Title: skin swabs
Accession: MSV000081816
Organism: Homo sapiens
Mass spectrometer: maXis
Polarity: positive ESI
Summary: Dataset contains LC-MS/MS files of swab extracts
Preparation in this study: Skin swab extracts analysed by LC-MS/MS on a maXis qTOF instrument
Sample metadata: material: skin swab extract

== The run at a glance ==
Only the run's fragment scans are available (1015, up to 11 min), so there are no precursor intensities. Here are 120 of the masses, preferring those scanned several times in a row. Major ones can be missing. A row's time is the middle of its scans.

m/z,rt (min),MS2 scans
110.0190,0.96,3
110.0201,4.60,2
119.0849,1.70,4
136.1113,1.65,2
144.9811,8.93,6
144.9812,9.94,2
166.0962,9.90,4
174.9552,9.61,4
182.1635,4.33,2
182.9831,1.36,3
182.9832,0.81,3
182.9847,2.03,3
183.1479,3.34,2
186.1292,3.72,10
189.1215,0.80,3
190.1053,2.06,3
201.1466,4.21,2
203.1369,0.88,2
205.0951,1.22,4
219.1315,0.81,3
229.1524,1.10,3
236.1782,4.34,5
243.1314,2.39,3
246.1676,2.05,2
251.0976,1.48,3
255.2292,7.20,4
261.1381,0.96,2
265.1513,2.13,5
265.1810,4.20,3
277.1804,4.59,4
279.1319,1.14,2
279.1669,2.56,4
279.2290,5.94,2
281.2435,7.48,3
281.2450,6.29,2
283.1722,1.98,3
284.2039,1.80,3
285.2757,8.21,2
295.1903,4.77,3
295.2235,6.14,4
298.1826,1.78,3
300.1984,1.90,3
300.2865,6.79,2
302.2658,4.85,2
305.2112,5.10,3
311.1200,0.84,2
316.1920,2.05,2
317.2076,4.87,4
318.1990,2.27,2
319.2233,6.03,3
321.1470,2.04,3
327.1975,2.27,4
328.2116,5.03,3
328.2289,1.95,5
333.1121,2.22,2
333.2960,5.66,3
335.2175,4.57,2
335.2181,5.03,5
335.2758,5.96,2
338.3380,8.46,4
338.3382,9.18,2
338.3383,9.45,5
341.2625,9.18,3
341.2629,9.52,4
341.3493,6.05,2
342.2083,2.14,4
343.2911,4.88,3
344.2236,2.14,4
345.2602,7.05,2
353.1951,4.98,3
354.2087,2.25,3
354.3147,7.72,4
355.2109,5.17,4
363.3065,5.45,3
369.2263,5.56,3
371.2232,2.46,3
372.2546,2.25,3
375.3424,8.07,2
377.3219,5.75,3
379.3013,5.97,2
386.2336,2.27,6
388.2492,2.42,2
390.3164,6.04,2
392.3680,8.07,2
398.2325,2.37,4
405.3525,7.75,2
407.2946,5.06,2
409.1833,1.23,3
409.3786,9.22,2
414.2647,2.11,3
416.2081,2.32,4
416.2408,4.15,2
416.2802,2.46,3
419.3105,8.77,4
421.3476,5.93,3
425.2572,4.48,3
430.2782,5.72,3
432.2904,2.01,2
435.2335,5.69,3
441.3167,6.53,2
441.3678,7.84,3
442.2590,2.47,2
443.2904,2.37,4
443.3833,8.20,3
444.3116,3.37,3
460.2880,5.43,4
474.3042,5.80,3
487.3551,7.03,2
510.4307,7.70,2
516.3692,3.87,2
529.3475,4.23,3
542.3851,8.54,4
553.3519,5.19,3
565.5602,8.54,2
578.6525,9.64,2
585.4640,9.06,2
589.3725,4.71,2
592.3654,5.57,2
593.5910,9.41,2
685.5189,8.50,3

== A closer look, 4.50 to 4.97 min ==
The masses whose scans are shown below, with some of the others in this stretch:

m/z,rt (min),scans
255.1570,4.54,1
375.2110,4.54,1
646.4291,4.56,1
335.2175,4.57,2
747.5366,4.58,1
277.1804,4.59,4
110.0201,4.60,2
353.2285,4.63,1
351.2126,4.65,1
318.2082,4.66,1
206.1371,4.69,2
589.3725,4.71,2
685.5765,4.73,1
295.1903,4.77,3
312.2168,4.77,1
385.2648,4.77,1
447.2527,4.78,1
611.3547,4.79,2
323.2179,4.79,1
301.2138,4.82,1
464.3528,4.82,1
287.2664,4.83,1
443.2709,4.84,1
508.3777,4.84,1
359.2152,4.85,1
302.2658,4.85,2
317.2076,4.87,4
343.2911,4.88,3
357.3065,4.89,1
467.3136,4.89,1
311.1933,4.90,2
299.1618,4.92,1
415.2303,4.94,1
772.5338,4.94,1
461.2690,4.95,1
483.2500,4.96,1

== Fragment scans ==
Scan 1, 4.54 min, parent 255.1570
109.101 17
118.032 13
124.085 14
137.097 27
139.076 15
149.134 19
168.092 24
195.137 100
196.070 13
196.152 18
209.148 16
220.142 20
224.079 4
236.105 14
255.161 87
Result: C14H23O4+; most likely C14H22O4 as [M+H]+. No structure assigned. This scan alone may not settle the call.
Annotated peaks: 109.101 C8H13+; 137.097 C9H13O+; 139.076 C8H11O2+; 195.137 C12H19O2+ (loss of C2H4O2); 255.161 C14H23O4+ (precursor)

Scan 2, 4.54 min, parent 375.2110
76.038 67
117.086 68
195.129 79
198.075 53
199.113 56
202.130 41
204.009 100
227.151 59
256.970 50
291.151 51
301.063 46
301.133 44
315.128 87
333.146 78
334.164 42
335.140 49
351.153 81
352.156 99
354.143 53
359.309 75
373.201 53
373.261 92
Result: Best ion formula, uncertain: C20H32NaO5+. Another ion of the same compound would help confirm this. Much of the strong signal is not assigned to this ion.

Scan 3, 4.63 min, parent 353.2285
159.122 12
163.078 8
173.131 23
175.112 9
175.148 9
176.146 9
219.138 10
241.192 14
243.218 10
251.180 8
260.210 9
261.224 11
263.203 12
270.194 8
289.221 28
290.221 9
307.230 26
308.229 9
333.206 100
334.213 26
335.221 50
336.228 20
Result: Composition C20H33O5+; not identified further. This scan alone may not settle the call.

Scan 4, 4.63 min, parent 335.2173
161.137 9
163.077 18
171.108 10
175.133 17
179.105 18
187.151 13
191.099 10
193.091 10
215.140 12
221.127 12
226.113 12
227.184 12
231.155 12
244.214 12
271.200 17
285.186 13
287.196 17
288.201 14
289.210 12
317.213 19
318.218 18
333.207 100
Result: Composition C20H31O4+; not identified further. This scan alone may not settle the call.

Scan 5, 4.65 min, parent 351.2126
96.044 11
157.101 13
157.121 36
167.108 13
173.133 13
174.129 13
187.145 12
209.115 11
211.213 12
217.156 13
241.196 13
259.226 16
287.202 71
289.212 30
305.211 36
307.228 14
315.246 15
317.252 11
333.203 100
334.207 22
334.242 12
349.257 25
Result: C20H31O5+; most likely C20H30O5 as [M+H]+. No structure assigned. This scan alone may not settle the call.
Annotated peaks: 157.101 C12H13+; 157.121 C9H17O2+; 167.108 C10H15O2+; 173.133 C13H17+; 209.115 C12H17O3+; 241.196 C18H25+; 287.202 C19H27O2+ (loss of CH2O2 + H2O); 305.211 C19H29O3+ (loss of CH2O2); 307.228 C19H31O3+ (loss of CO2); 333.203 C20H29O4+ (loss of H2O)

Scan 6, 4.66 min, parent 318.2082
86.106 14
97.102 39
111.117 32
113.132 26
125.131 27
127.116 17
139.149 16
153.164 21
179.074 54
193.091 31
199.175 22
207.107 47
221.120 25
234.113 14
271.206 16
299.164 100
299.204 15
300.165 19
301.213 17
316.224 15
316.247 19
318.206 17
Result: Composition C16H32NO3S+; not identified further. Another ion of the same compound would help confirm this.
Annotated peaks: 97.102 C7H13+; 111.117 C8H15+; 113.132 C8H17+; 125.131 C9H17+; 139.149 C10H19+; 153.164 C11H21+; 179.074 C7H15O3S+; 193.091 C8H17O3S+; 207.107 C9H19O3S+; 221.120 C10H21O3S+ (loss of C6H11N); 234.113 C10H20NO3S+ (loss of C6H12); 318.206 C16H32NO3S+ (precursor)

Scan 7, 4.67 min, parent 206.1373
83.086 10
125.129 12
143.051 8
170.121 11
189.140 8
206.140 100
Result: Composition C9H20NO4+; not identified further. This scan alone may not settle the call.

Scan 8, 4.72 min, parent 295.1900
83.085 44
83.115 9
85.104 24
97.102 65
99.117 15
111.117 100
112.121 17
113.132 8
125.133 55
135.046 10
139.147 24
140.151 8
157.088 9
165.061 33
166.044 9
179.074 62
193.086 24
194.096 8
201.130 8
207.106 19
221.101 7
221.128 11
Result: Best ion formula, uncertain: C14H31O4S+. Another ion of the same compound would help confirm this.
Annotated peaks: 83.085 C6H11+; 97.102 C7H13+; 99.117 C7H15+; 111.117 C8H15+; 113.132 C8H17+; 125.133 C9H17+; 139.147 C10H19+; 179.074 C7H15O3S+; 201.130 C11H21OS+; 207.106 C9H19O3S+ (loss of C5H12O)

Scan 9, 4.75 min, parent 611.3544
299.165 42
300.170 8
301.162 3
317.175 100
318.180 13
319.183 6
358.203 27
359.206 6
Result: Best ion formula, uncertain: C28H60NaO8S2+.

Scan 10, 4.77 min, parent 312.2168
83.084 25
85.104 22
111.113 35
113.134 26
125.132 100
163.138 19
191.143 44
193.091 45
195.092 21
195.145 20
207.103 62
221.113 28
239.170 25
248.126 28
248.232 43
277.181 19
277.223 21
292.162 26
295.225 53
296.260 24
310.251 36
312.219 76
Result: Losses from the precursor: H2O + NH3 to 277.181. Small ions: 125.132 C9H17+, 113.134 C8H17+, 83.084 C6H11+. Formula: undetermined. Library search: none.

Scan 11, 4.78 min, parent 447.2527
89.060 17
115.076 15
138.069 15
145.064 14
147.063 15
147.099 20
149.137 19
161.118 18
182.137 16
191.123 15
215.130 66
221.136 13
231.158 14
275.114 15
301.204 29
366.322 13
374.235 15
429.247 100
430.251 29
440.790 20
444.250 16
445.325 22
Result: Small ions: 89.060 C4H9O2+. Formula: undetermined. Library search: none.

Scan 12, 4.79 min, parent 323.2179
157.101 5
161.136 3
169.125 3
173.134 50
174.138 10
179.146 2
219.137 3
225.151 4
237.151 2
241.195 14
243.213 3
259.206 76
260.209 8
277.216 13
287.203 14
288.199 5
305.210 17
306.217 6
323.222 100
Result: C19H31O4+; most likely C19H30O4 as [M+H]+. No structure assigned.
Annotated peaks: 157.101 C12H13+; 173.134 C13H17+; 219.137 C14H19O2+; 225.151 C13H21O3+ (loss of C6H10O); 241.195 C18H25+; 259.206 C18H27O+ (loss of CH2O2 + H2O); 277.216 C18H29O2+ (loss of CH2O2); 287.203 C19H27O2+ (loss of 2 H2O); 305.210 C19H29O3+ (loss of H2O); 323.222 C19H31O4+ (precursor)

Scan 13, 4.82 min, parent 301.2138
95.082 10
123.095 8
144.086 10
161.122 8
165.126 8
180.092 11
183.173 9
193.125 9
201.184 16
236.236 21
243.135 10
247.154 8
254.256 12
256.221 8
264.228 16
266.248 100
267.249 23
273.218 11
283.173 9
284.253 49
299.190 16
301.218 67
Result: Best ion formula, uncertain: C20H29O2+. This scan alone may not settle the call. Much of the strong signal is not assigned to this ion.

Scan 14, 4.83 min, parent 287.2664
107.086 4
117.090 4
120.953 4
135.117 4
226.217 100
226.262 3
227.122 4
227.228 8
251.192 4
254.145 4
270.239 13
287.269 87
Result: C16H35N2O2+; most likely C16H34N2O2 as [M+H]+. No structure assigned. This scan alone may not settle the call.
Annotated peaks: 117.090 C6H13O2+; 135.117 C10H15+; 226.217 C14H28NO+ (loss of C2H7NO); 287.269 C16H35N2O2+ (precursor)
Candidates for C16H34N2O2 [M+H]+, with the chance of each: N-[2-(2-hydroxyethylamino)ethyl]dodecanamide, CCCCCCCCCCCC(=O)NCCNCCO (0.32); not listed (0.68)

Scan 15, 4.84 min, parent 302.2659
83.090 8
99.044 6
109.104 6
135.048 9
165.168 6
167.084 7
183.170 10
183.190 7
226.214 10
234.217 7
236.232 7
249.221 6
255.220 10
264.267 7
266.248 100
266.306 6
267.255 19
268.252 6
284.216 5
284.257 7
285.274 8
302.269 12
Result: Candidate ion formulas, none certain: C17H36NO3+ 0.34. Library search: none.

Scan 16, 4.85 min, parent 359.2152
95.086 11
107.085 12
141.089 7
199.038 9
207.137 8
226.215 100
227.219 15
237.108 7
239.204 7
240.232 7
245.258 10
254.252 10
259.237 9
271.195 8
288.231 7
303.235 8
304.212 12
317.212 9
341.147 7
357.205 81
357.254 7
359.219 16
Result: Best ion formula, uncertain: C20H32NaO4+. This scan alone may not settle the call.

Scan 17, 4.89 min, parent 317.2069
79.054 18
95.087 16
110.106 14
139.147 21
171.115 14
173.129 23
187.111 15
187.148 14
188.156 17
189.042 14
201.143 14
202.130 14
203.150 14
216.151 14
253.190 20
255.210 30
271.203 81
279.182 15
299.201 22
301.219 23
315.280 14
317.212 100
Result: Best ion formula, uncertain: C20H29O3+. This scan alone may not settle the call.

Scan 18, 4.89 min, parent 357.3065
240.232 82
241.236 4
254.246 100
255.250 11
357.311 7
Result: C20H41N2O3+; most likely C20H40N2O3 as [M+H]+. No structure assigned. Likely class: Carboxylic acids and derivatives.
Annotated peaks: 240.232 C15H30NO+; 254.246 C16H32NO+; 357.311 C20H41N2O3+ (precursor)

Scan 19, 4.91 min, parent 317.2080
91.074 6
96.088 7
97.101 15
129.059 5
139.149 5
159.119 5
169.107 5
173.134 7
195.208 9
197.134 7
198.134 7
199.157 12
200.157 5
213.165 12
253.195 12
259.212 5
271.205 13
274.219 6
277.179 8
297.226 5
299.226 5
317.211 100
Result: Composition C20H29O3+; not identified further. This scan alone may not settle the call.

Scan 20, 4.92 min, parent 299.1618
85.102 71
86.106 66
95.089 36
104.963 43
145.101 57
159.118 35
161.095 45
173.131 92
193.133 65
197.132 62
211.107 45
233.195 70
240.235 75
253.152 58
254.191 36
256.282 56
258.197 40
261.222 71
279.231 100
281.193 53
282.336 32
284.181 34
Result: Composition C17H24NaO3+; not identified further. Another ion of the same compound would help confirm this.

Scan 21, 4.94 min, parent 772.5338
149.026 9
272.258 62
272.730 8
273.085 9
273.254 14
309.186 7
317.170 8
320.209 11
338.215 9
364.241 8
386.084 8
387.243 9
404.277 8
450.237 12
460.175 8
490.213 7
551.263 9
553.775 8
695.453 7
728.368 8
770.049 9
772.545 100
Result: Formula: undetermined. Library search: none.

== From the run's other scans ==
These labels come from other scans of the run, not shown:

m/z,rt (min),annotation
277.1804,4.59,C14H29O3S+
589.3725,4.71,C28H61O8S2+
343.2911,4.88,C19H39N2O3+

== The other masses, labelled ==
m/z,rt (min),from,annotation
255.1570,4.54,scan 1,probably C14H22O4 [M+H]+
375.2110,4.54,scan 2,tentatively C20H32NaO5+ (the spectrum may be mixed)
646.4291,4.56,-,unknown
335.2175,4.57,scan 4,probably C20H31O4+
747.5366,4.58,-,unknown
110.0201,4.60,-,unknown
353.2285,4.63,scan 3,probably C20H33O5+
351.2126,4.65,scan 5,probably C20H30O5 [M+H]+
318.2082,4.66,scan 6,probably C16H32NO3S+
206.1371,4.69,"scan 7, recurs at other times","probably C9H20NO4+ (perhaps background, or a peak's tail)"
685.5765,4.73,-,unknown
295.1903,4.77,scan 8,tentatively C14H31O4S+
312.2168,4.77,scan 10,unknown
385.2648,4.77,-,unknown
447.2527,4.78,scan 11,unknown
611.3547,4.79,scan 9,tentatively C28H60NaO8S2+
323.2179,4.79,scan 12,probably C19H30O4 [M+H]+
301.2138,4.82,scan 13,tentatively C20H29O2+ (the spectrum may be mixed)
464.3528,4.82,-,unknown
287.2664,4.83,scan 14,probably C16H34N2O2 [M+H]+
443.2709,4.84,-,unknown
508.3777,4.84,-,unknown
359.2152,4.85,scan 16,tentatively C20H32NaO4+
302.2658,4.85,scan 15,unknown
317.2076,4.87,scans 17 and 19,tentatively C20H29O3+
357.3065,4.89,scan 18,probably C20H40N2O3 [M+H]+
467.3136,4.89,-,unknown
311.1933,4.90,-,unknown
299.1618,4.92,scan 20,probably C17H24NaO3+
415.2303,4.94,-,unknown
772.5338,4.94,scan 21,unknown
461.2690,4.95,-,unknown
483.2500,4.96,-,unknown